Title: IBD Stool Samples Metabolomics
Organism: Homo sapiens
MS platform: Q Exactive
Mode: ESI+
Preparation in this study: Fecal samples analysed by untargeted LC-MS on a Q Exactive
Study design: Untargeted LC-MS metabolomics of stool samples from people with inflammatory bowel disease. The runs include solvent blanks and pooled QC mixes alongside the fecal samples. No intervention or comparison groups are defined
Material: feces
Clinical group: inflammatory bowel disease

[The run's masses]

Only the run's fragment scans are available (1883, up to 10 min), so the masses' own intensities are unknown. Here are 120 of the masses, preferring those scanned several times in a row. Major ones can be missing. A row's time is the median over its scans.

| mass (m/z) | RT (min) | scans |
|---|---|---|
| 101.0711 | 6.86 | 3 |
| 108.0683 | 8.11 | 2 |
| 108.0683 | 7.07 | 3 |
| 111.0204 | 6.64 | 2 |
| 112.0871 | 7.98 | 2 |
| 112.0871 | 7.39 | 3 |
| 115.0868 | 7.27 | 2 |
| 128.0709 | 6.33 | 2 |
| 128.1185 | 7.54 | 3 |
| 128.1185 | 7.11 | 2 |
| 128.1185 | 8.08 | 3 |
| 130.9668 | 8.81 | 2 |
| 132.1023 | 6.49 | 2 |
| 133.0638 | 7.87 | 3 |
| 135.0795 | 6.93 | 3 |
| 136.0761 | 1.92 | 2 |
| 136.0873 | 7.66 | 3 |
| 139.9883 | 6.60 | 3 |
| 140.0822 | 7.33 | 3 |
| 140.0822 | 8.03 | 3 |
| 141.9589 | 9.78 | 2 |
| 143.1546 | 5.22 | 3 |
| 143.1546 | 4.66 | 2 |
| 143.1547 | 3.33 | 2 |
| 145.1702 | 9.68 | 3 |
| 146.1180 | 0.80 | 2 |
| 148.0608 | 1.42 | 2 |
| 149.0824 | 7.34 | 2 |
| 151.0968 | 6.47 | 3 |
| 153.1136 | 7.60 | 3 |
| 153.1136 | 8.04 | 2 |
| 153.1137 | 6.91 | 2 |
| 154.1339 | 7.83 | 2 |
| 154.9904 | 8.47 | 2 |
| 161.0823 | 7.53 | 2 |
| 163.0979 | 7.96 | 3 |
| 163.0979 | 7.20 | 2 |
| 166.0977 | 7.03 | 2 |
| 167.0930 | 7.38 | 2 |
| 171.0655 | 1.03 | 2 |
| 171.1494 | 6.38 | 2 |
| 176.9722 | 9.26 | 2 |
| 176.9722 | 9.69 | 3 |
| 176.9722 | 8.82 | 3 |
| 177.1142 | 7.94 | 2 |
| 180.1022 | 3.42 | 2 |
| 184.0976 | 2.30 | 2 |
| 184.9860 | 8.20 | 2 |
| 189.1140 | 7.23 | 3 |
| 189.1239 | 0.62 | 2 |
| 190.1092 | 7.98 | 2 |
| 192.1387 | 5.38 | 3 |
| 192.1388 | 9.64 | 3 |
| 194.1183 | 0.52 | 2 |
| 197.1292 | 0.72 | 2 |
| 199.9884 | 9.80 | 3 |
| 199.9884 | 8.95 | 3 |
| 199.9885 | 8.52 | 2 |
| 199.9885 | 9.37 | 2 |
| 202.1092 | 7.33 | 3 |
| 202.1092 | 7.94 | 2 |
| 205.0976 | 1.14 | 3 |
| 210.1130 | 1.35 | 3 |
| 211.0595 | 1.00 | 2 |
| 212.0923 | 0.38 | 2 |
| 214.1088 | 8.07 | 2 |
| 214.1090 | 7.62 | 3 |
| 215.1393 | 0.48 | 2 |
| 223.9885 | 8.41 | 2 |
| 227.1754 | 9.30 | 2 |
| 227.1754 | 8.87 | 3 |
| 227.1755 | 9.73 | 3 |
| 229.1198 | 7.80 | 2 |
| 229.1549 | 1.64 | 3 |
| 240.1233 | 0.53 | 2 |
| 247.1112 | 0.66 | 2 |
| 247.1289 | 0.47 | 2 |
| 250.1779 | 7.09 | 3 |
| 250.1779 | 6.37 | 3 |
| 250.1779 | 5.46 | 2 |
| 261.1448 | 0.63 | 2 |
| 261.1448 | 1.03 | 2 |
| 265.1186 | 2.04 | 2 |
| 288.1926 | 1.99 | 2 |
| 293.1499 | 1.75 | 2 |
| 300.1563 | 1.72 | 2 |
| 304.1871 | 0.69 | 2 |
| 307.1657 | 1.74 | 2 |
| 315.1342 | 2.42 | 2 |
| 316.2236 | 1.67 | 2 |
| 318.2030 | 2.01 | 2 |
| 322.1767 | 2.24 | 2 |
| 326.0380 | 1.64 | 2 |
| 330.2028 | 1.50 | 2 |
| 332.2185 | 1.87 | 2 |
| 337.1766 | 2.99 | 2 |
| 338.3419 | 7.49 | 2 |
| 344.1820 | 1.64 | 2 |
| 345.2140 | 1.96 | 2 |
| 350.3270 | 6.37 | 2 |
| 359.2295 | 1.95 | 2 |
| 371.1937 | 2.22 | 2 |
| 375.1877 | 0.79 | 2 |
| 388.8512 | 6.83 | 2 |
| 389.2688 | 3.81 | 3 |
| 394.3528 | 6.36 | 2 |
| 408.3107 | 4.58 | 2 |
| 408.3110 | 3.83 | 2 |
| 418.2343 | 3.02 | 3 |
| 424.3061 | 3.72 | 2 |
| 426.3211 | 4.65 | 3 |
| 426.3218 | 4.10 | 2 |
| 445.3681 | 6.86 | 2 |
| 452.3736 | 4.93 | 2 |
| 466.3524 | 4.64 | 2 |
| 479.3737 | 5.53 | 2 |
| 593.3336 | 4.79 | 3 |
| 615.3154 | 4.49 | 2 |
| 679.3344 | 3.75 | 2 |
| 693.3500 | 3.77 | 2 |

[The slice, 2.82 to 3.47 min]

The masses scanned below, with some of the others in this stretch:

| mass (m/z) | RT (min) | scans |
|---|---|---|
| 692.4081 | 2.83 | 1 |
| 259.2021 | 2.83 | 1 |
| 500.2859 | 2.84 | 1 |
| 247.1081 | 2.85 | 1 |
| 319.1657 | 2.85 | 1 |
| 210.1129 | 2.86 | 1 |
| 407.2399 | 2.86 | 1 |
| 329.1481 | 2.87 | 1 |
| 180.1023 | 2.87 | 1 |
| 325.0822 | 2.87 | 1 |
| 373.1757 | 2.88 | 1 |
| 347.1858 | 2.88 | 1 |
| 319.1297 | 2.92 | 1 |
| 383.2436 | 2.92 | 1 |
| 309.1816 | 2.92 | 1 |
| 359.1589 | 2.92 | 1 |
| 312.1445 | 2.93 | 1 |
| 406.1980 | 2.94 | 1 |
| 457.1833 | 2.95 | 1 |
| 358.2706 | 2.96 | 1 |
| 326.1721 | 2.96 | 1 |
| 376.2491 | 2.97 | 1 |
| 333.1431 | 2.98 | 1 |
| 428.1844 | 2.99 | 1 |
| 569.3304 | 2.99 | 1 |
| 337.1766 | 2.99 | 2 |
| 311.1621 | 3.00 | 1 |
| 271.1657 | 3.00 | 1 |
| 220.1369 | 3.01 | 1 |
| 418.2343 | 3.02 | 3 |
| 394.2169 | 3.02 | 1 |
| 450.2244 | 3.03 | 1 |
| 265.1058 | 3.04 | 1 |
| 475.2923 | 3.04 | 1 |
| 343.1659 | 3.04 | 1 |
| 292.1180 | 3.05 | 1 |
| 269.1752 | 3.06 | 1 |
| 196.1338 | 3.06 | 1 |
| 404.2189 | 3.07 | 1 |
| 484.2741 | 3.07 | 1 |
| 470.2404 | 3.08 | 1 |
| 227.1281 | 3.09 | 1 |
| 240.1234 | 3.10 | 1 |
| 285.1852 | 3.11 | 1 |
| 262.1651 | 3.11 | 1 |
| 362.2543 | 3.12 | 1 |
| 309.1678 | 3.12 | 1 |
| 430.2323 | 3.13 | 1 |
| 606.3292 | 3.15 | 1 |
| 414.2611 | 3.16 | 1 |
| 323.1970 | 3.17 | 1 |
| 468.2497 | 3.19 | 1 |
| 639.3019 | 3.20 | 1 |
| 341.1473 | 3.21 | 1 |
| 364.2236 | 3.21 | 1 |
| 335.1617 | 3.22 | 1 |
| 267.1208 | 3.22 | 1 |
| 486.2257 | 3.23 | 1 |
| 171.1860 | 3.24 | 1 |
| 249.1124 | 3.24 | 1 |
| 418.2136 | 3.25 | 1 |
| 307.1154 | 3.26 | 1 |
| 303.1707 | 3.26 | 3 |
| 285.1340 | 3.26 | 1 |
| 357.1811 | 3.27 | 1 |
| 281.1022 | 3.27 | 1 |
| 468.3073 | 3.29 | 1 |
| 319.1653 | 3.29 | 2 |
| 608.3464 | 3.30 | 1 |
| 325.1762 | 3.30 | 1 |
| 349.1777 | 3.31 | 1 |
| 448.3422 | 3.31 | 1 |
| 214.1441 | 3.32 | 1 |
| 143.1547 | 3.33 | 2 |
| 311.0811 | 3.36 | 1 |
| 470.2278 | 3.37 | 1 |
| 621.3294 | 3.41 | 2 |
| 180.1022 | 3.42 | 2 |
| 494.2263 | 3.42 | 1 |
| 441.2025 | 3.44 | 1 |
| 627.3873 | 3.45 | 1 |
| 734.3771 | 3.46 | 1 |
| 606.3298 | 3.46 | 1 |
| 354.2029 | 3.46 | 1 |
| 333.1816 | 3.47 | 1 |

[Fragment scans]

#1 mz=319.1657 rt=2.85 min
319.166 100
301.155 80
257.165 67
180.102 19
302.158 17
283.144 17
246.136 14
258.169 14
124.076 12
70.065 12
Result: C17H23N2O4+; most likely C17H22N2O4 as [M+H]+. No structure assigned.
Peaks: 70.065: C4H8N+; 124.076: C7H10NO+; 180.102: C10H14NO2+; 246.136: C14H18N2O2+•; 257.165: C16H21N2O+; 283.144: C17H19N2O2+; 301.155: C17H21N2O3+; 319.166: C17H23N2O4+ (precursor)

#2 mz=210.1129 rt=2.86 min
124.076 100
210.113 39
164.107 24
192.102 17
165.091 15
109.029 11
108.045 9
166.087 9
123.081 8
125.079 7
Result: C11H16NO3+; most likely C11H15NO3 as [M+H]+. No structure assigned.
Peaks: 108.045: C6H6NO+; 109.029: C6H5O2+; 123.081: C8H11O+; 124.076: C7H10NO+; 164.107: C10H14NO+; 165.091: C10H13O2+; 166.087: C9H12NO2+; 192.102: C11H14NO2+; 210.113: C11H16NO3+ (precursor)

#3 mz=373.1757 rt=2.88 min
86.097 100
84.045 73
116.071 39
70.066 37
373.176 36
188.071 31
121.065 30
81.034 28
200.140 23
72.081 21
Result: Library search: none. Candidate ion formulas, none certain: C20H25N2O5+ 0.81. If right, neutral C20H24N2O5, [M+H]+. Under C20H25N2O5+: assigned ions: 188.071 C11H10NO2+, 121.065 C8H9O+, 116.071 C5H10NO2+, 86.097 C5H12N+, 84.045 C4H6NO+, 81.034 C5H5O+, 72.081 C4H10N+, 70.066 C4H8N+.

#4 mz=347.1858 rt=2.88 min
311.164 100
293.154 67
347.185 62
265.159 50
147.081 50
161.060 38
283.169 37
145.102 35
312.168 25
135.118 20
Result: The ion is C20H27O5+.
Peaks: 145.102: C11H13+; 147.081: C10H11O+; 161.060: C10H9O2+; 265.159: C19H21O+; 283.169: C19H23O2+; 293.154: C20H21O2+; 311.164: C20H23O3+; 347.185: C20H27O5+ (precursor)

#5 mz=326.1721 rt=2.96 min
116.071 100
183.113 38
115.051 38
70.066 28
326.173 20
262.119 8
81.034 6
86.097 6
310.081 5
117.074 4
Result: The ion is C15H24N3O5+.
Possible structures (probability): Glu-Val-Pro, CC(C)C(NC(=O)C(N)CCC(=O)O)C(=O)N1CCCC1C(=O)O as [M+H-H2O]+, p=10%; CC(C)C(NC(=O)C1CCC(=O)N1)C(=O)N1CCCC1C(=O)O as [M+H]+ (in silico), p=7%; not listed, p=83%
Peaks: 70.066: C4H8N+; 81.034: C5H5O+; 86.097: C5H12N+; 115.051: C4H7N2O2+; 116.071: C5H10NO2+; 183.113: C9H15N2O2+; 262.119: C13H16N3O3+; 326.173: C15H24N3O5+ (precursor)

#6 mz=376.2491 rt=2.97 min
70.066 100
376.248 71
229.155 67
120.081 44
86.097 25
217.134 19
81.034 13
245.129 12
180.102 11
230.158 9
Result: Best ion formula, uncertain: C22H34NO4+.
Peaks: 70.066: C4H8N+; 81.034: C5H5O+; 86.097: C5H12N+; 120.081: C8H10N+; 180.102: C10H14NO2+; 376.248: C22H34NO4+ (precursor)

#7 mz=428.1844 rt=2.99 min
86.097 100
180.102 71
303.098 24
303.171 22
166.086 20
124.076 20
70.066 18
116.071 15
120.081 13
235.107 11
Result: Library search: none. Formula: undetermined. Low-mass fragments fit 124.076 C7H10NO+, 120.081 C8H10N+, 116.071 C5H10NO2+, 86.097 C5H12N+, 70.066 C4H8N+. Possible markers: 86.097 (leucine or isoleucine immonium), 70.066 (proline immonium).

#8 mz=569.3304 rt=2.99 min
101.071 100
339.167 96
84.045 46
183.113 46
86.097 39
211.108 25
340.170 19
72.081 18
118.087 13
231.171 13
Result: C26H45N6O8+; most likely C26H44N6O8 as [M+H]+. No structure assigned.
Possible structures for C26H44N6O8 [M+H]+ (probability): CCC(C)C(NC(=O)C(CCC(N)=O)NC(=O)C(NC(=O)C1CCC(=O)N1)C(C)C)C(=O)NC(C(=O)O)C(C)C (in silico), p=6%; CC(C)CC(NC(=O)C(CCC(N)=O)NC(=O)C(NC(=O)C1CCC(=O)N1)C(C)C)C(=O)NC(C(=O)O)C(C)C (in silico), p=5%; not listed, p=89%
Peaks: 72.081: C4H10N+; 84.045: C4H6NO+; 86.097: C5H12N+; 101.071: C4H9N2O+; 118.087: C5H12NO2+; 183.113: C9H15N2O2+; 211.108: C10H15N2O3+; 231.171: C11H23N2O3+; 339.167: C15H23N4O5+

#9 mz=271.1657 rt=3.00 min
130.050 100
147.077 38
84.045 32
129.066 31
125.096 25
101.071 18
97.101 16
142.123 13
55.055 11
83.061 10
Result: C13H23N2O4+; most likely C13H22N2O4 as [M+H]+. No structure assigned.
Peaks: 55.055: C4H7+; 83.061: C4H7N2+; 84.045: C4H6NO+; 97.101: C7H13+; 101.071: C4H9N2O+; 125.096: C8H13O+; 129.066: C5H9N2O2+; 130.050: C5H8NO3+; 142.123: C8H16NO+; 147.077: C5H11N2O3+

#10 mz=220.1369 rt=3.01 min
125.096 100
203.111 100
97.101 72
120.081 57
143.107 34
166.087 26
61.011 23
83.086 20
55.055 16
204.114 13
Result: The ion is C10H22NO2S+.
Peaks: 55.055: C4H7+; 61.011: C2H5S+; 83.086: C6H11+; 97.101: C7H13+; 120.081: C8H10N+; 125.096: C8H13O+; 143.107: C8H15O2+; 203.111: C10H19O2S+

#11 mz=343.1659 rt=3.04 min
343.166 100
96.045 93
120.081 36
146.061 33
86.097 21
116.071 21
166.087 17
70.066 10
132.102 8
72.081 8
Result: C19H23N2O4+; most likely C19H22N2O4 as [M+H]+. No structure assigned.
Peaks: 70.066: C4H8N+; 72.081: C4H10N+; 86.097: C5H12N+; 96.045: C5H6NO+; 116.071: C5H10NO2+; 120.081: C8H10N+; 132.102: C6H14NO2+; 146.061: C9H8NO+; 166.087: C9H12NO2+; 343.166: C19H23N2O4+ (precursor)

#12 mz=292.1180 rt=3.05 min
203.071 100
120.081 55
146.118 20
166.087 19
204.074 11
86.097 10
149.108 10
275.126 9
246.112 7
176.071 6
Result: Best ion formula, uncertain: C15H18NO5+.
Possible structures for C15H17NO5 [M+H]+ (probability): COc1cc(C=CC=CC(=O)NC(C)C(=O)O)ccc1O (in silico), p=14%; not listed, p=86%
Peaks: 86.097: C5H12N+; 120.081: C8H10N+; 166.087: C9H12NO2+; 176.071: C10H10NO2+; 203.071: C12H11O3+; 246.112: C14H16NO3+

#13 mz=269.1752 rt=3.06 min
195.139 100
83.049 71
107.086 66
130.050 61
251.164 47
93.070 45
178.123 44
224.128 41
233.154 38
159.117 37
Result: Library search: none. Formula: undetermined. Mass differences fit H2O to 251.164, 2 H2O to 233.154. Low-mass fragments fit 107.086 C8H11+, 93.070 C7H9+, 83.049 C5H7O+.

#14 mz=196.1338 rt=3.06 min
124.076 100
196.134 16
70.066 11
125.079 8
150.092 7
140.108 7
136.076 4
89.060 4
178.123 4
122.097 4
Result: The ion is C11H18NO2+.
Peaks: 70.066: C4H8N+; 124.076: C7H10NO+; 136.076: C8H10NO+; 140.108: C8H14NO+; 150.092: C9H12NO+; 196.134: C11H18NO2+ (precursor)

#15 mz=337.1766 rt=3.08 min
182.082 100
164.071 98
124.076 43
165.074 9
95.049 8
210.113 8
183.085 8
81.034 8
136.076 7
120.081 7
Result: Best ion formula, uncertain: C17H25N2O5+. This scan alone may not settle the call.
Peaks: 81.034: C5H5O+; 95.049: C6H7O+; 120.081: C8H10N+; 124.076: C7H10NO+; 136.076: C8H10NO+; 164.071: C9H10NO2+; 182.082: C9H12NO3+; 210.113: C11H16NO3+

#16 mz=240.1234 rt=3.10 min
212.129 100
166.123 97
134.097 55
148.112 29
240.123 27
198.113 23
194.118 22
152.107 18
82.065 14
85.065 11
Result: The ion is C12H18NO4+.
Peaks: 82.065: C5H8N+; 85.065: C5H9O+; 134.097: C9H12N+; 148.112: C10H14N+; 152.107: C9H14NO+; 166.123: C10H16NO+; 194.118: C11H16NO2+; 198.113: C10H16NO3+; 212.129: C11H18NO3+; 240.123: C12H18NO4+ (precursor)

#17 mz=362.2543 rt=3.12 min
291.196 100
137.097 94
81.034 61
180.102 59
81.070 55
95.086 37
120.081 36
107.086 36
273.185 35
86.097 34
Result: The ion is C18H36NO6+.
Peaks: 81.034: C5H5O+; 81.070: C6H9+; 95.086: C7H11+; 107.086: C8H11+; 137.097: C9H13O+; 180.102: C10H14NO2+; 273.185: C18H25O2+; 291.196: C18H27O3+

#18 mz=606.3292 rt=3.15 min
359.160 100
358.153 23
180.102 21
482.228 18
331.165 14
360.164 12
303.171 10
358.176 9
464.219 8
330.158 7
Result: Best ion formula, uncertain: C33H44N5O6+.
Peaks: 180.102: C10H14NO2+; 303.171: C17H23N2O3+; 330.158: C16H20N5O3+; 331.165: C18H23N2O4+; 358.153: C17H20N5O4+; 358.176: C19H24N3O4+; 359.160: C19H23N2O5+; 464.219: C26H30N3O5+; 482.228: C26H32N3O6+

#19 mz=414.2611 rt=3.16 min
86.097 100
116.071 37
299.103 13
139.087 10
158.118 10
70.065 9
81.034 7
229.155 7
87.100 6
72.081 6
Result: C20H36N3O6+; most likely C20H35N3O6 as [M+H]+. No structure assigned. Class: Carboxylic acids and derivatives.
Peaks: 70.065: C4H8N+; 72.081: C4H10N+; 81.034: C5H5O+; 86.097: C5H12N+; 116.071: C5H10NO2+; 139.087: C7H11N2O+; 158.118: C8H16NO2+; 229.155: C11H21N2O3+

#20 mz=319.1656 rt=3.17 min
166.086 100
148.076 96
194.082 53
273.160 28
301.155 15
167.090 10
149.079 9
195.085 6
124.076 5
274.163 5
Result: The ion is C17H23N2O4+.
Peaks: 124.076: C7H10NO+; 148.076: C9H10NO+; 166.086: C9H12NO2+; 194.082: C10H12NO3+; 273.160: C16H21N2O2+; 301.155: C17H21N2O3+

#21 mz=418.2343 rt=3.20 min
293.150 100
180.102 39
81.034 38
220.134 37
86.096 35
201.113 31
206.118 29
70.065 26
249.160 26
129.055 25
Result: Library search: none. Candidate ion formulas, none certain: C22H32N3O5+ 0.65. If right, neutral C22H31N3O5, [M+H]+. Under C22H32N3O5+: assigned ions: 293.150 C15H21N2O4+, 249.160 C14H21N2O2+, 220.134 C13H18NO2+, 206.118 C12H16NO2+, 201.113 C10H17O4+, 180.102 C10H14NO2+, 129.055 C6H9O3+, 86.096 C5H12N+, 81.034 C5H5O+, 70.065 C4H8N+.

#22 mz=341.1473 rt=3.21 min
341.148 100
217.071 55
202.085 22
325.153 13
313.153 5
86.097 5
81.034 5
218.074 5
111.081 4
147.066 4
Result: Best ion formula, uncertain: C17H22N2NaO4+. This scan alone may not settle the call.
Peaks: 81.034: C5H5O+; 86.097: C5H12N+; 111.081: C7H11O+; 147.066: C6H11O4+; 202.085: C10H13NNaO2+; 217.071: C10H12NNaO3+•; 313.153: C16H22N2NaO3+; 341.148: C17H22N2NaO4+ (precursor)

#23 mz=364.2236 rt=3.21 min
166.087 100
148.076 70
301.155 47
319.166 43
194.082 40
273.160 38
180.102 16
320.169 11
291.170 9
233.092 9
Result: Best ion formula, uncertain: C19H30N3O4+. This ion alone may not settle the call.
Peaks: 148.076: C9H10NO+; 166.087: C9H12NO2+; 180.102: C10H14NO2+; 194.082: C10H12NO3+; 233.092: C12H13N2O3+; 273.160: C16H21N2O2+; 291.170: C16H23N2O3+; 301.155: C17H21N2O3+; 319.166: C17H23N2O4+

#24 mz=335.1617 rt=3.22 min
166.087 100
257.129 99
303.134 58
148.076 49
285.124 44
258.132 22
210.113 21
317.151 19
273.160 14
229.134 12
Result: Best ion formula, uncertain: C17H23N2O5+. This scan alone may not settle the call.
Peaks: 148.076: C9H10NO+; 166.087: C9H12NO2+; 210.113: C11H16NO3+; 229.134: C14H17N2O+; 257.129: C15H17N2O2+; 273.160: C16H21N2O2+; 285.124: C16H17N2O3+; 303.134: C16H19N2O4+; 317.151: C17H21N2O4+

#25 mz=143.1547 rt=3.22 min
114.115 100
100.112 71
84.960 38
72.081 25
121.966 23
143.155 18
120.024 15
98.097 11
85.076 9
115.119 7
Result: C8H19N2+; most likely C8H18N2 as [M+H]+. No structure assigned.
Peaks: 72.081: C4H10N+; 85.076: C4H9N2+; 98.097: C6H12N+; 100.112: C6H14N+; 143.155: C8H19N2+ (precursor)

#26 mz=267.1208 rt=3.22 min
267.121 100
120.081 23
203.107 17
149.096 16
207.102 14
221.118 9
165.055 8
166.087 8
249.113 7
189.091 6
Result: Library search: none. Formula: undetermined. Low-mass fragments fit 120.081 C8H10N+. Possible markers: 120.081 (phenylalanine immonium).

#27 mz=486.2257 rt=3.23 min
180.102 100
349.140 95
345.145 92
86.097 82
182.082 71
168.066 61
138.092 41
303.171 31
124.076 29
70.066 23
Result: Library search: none. Candidate ion formulas, none certain: C18H42NNaO8PS+ 0.76. Under C18H42NNaO8PS+: fragment formulas: 303.171 C13H29NaO4P+, 182.082 C9H12NO3+, 180.102 C10H14NO2+, 168.066 C8H10NO3+, 138.092 C8H12NO+, 124.076 C7H10NO+, 86.097 C5H12N+, 70.066 C4H8N+.

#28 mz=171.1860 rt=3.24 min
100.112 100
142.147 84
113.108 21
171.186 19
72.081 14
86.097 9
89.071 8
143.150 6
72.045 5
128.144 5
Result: C10H23N2+; most likely C10H22N2 as [M+H]+. No structure assigned.
Possible structures for C10H22N2 [M+H]+ (probability): N,N,N',N'-tetraethylethene-1,2-diamine, CCN(C=CN(CC)CC)CC, p=17%; not listed, p=83%
Peaks: 72.081: C4H10N+; 86.097: C5H12N+; 100.112: C6H14N+; 113.108: C6H13N2+; 128.144: C8H18N+; 171.186: C10H23N2+ (precursor)

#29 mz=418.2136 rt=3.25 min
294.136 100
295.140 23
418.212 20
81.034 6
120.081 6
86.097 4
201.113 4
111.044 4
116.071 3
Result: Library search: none. Formula: undetermined. Low-mass fragments fit 120.081 C8H10N+, 81.034 C5H5O+.

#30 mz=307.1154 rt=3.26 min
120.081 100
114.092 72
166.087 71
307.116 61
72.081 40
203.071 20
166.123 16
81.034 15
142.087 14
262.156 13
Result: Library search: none. Formula: undetermined. Low-mass fragments fit 142.087 C7H12NO2+, 120.081 C8H10N+, 114.092 C6H12NO+, 81.034 C5H5O+, 72.081 C4H10N+. Possible markers: 120.081 (phenylalanine immonium).

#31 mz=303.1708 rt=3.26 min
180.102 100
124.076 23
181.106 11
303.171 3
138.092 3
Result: Best ion formula, uncertain: C17H23N2O3+.
Peaks: 124.076: C7H10NO+; 180.102: C10H14NO2+; 303.171: C17H23N2O3+ (precursor)

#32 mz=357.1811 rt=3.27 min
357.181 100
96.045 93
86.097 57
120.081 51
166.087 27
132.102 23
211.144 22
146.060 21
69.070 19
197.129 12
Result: Best ion formula, uncertain: C20H25N2O4+.
Peaks: 69.070: C5H9+; 86.097: C5H12N+; 96.045: C5H6NO+; 120.081: C8H10N+; 132.102: C6H14NO2+; 146.060: C9H8NO+; 166.087: C9H12NO2+; 197.129: C10H17N2O2+; 211.144: C11H19N2O2+; 357.181: C20H25N2O4+ (precursor)

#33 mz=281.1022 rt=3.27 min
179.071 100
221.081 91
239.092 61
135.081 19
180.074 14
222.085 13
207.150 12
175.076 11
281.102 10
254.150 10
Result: C14H17O6+; most likely C14H16O6 as [M+H]+. No structure assigned.
Peaks: 135.081: C9H11O+; 175.076: C11H11O2+; 179.071: C10H11O3+; 221.081: C12H13O4+; 239.092: C12H15O5+; 281.102: C14H17O6+ (precursor)

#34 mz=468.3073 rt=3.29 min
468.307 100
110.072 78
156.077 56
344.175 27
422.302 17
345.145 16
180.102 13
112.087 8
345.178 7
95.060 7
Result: C24H42N3O6+; most likely C24H41N3O6 as [M+H]+. No structure assigned.
Peaks: 95.060: C5H7N2+; 110.072: C5H8N3+; 112.087: C5H10N3+; 156.077: C6H10N3O2+; 180.102: C10H14NO2+; 422.302: C23H40N3O4+; 468.307: C24H42N3O6+ (precursor)

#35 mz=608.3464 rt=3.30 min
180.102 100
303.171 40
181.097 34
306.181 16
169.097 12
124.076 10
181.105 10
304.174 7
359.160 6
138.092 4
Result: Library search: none. Formula: undetermined. Low-mass fragments fit 169.097 C8H13N2O2+, 124.076 C7H10NO+.

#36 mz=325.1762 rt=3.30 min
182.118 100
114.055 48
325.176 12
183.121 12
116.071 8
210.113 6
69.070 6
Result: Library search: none. Candidate ion formulas, none certain: C16H25N2O5+ 0.85. If right, neutral C16H24N2O5, [M+H]+. Under C16H25N2O5+: assigned product ions: 210.113 C11H16NO3+, 182.118 C10H16NO2+, 116.071 C5H10NO2+, 114.055 C5H8NO2+, 69.070 C5H9+.

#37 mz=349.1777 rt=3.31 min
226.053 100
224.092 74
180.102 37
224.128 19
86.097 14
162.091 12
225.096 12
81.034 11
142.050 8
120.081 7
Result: Best ion formula, uncertain: C18H25N2O5+. This scan alone may not settle the call.
Peaks: 81.034: C5H5O+; 86.097: C5H12N+; 120.081: C8H10N+; 142.050: C6H8NO3+; 162.091: C10H12NO+; 180.102: C10H14NO2+; 224.092: C11H14NO4+; 224.128: C12H18NO3+

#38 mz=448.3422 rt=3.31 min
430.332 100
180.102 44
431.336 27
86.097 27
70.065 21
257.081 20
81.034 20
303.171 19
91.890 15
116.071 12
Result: The ion is C27H46NO4+.
Peaks: 70.065: C4H8N+; 81.034: C5H5O+; 86.097: C5H12N+; 116.071: C5H10NO2+; 180.102: C10H14NO2+; 430.332: C27H44NO3+

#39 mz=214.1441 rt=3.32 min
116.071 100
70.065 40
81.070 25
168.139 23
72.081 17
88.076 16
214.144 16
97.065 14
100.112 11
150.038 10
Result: C11H20NO3+; most likely C11H19NO3 as [M+H]+. No structure assigned.
Possible structures for C11H19NO3 [M+H]+ (probability): 2-(hex-2-enoylamino)-3-methylbutanoic acid, CCCC=CC(=O)NC(C(=O)O)C(C)C (in silico), p=13%; 1-(4-methylpentanoyl)pyrrolidine-2-carboxylic acid, CC(C)CCC(=O)N1CCCC1C(=O)O (in silico), p=3%; not listed, p=84%
Peaks: 70.065: C4H8N+; 72.081: C4H10N+; 81.070: C6H9+; 88.076: C4H10NO+; 97.065: C6H9O+; 100.112: C6H14N+; 116.071: C5H10NO2+; 168.139: C10H18NO+; 214.144: C11H20NO3+ (precursor)

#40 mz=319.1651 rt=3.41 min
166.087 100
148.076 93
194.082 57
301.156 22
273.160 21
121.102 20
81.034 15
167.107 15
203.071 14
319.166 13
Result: C17H23N2O4+; most likely C17H22N2O4 as [M+H]+. No structure assigned.
Possible structures for C17H22N2O4 [M+H]+ (probability): CCc1c(Cc2[nH]c(C(=O)O)c(C)c2CC)[nH]c(C(=O)O)c1C, p=45%; CCc1c(Cc2[nH]c(C(=O)O)c(CC)c2C)[nH]c(C(=O)O)c1C, p=5%; not listed, p=50%
Peaks: 81.034: C5H5O+; 121.102: C9H13+; 148.076: C9H10NO+; 166.087: C9H12NO2+; 167.107: C10H15O2+; 194.082: C10H12NO3+; 203.071: C12H11O3+; 273.160: C16H21N2O2+; 301.156: C17H21N2O3+; 319.166: C17H23N2O4+ (precursor)

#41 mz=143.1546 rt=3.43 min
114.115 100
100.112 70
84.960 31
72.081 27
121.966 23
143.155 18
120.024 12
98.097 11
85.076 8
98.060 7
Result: C8H19N2+; most likely C8H18N2 as [M+H]+. No structure assigned.
Peaks: 72.081: C4H10N+; 85.076: C4H9N2+; 98.097: C6H12N+; 100.112: C6H14N+; 143.155: C8H19N2+ (precursor)

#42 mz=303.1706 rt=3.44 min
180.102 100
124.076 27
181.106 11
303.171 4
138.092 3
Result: Best ion formula, uncertain: C17H23N2O3+.
Peaks: 124.076: C7H10NO+; 180.102: C10H14NO2+; 303.171: C17H23N2O3+ (precursor)

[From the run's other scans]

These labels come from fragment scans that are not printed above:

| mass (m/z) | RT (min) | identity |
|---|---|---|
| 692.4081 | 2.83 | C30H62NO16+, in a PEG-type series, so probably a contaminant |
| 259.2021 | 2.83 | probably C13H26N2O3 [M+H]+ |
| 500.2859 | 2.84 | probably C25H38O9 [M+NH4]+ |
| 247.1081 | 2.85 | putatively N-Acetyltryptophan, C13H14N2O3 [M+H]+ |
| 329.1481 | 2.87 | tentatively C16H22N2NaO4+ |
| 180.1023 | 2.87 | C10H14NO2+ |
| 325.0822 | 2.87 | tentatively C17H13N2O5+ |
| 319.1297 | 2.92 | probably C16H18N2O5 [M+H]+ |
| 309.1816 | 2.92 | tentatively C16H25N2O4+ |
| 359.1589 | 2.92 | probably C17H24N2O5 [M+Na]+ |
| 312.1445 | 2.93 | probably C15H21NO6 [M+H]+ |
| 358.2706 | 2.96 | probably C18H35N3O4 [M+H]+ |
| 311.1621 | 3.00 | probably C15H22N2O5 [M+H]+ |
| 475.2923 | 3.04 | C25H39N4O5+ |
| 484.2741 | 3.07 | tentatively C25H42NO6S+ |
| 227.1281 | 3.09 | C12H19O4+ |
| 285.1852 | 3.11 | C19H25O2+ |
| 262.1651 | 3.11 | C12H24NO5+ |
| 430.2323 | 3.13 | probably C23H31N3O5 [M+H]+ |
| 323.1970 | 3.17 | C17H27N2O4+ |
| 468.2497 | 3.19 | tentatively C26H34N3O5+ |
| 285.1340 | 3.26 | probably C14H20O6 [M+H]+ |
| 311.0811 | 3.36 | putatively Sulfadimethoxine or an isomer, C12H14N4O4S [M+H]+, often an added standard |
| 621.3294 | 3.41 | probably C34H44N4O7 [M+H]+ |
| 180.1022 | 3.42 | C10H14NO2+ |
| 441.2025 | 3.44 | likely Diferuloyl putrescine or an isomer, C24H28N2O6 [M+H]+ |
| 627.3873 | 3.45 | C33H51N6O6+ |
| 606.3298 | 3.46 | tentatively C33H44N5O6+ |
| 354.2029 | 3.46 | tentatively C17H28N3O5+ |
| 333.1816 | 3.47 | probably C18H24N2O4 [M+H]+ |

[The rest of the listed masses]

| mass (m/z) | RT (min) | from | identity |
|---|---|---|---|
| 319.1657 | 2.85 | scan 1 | probably C17H22N2O4 [M+H]+ |
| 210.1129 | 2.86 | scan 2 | probably C11H15NO3 [M+H]+ |
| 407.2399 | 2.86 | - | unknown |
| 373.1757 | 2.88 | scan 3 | unknown |
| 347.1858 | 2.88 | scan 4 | C20H27O5+ |
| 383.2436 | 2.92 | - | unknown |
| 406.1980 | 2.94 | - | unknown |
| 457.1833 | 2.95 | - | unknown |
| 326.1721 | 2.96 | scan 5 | C15H24N3O5+ |
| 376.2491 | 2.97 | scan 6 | tentatively C22H34NO4+ |
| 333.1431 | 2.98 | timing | probably [M+Na]+ of the molecule that gives 311.1621 (C15H22N2O5) |
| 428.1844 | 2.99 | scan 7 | unknown |
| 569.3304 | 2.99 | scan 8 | probably C26H44N6O8 [M+H]+ |
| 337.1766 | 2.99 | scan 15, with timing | probably [M+H]+ of the molecule that gives 359.1589 (C17H24N2O5) |
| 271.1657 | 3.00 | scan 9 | probably C13H22N2O4 [M+H]+ |
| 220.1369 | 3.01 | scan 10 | C10H22NO2S+ |
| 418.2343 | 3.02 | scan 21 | unknown |
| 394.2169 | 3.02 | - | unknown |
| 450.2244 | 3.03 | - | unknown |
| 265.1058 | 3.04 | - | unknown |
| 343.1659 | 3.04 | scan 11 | probably C19H22N2O4 [M+H]+ |
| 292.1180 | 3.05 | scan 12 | tentatively C15H18NO5+ |
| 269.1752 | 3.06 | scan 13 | unknown |
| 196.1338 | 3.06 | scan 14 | C11H18NO2+ |
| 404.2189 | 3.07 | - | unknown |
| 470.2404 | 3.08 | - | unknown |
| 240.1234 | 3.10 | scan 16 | C12H18NO4+ |
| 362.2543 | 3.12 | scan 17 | C18H36NO6+ |
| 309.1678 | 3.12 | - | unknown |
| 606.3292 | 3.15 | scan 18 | tentatively C33H44N5O6+ |
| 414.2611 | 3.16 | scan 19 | probably C20H35N3O6 [M+H]+ |
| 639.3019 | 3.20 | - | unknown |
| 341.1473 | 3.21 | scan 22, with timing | probably [M+Na]+ of the molecule that gives 319.1653 (C17H22N2O4) |
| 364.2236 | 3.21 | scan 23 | tentatively C19H30N3O4+ |
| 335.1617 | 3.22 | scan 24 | tentatively C17H23N2O5+ |
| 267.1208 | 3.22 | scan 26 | unknown |
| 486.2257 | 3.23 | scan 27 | unknown |
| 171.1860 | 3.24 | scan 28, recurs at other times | probably C10H22N2 [M+H]+ (perhaps background, or a peak's tail) |
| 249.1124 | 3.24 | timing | probably [M+H-2H2O]+ of the molecule that gives 285.1340 (C14H20O6) |
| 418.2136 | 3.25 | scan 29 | unknown |
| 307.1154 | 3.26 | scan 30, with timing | probably [M+Na]+ of the molecule that gives 285.1340 (C14H20O6) |
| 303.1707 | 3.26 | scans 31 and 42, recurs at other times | tentatively C17H23N2O3+ (perhaps background, or a peak's tail) |
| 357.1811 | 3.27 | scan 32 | tentatively C20H25N2O4+ |
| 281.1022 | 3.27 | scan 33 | probably C14H16O6 [M+H]+ |
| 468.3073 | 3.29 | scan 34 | probably C24H41N3O6 [M+H]+ |
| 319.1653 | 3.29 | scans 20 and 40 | probably C17H22N2O4 [M+H]+ |
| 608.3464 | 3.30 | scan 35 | unknown |
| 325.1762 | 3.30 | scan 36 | unknown |
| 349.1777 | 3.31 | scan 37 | tentatively C18H25N2O5+ |
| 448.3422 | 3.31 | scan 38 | C27H46NO4+ |
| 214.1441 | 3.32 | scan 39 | probably C11H19NO3 [M+H]+ |
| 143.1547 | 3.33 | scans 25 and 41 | probably C8H18N2 [M+H]+ |
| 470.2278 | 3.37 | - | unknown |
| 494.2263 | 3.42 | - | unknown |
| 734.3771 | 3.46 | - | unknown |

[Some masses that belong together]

- At 2.92 min, 2 masses probably come from one molecule, C17H24N2O5: 359.1589 [M+Na]+ and 337.1766 [M+H]+.
- At 3.00 min, 2 masses probably come from one molecule, C15H22N2O5: 311.1621 [M+H]+ and 333.1431 [M+Na]+.
- At 3.26 min, 3 masses probably come from one molecule, C14H20O6: 285.1340 [M+H]+, 307.1154 [M+Na]+ and 249.1124 [M+H-2H2O]+.
- At 3.29 min, 2 masses probably come from one molecule, C17H22N2O4: 319.1653 [M+H]+ and 341.1473 [M+Na]+.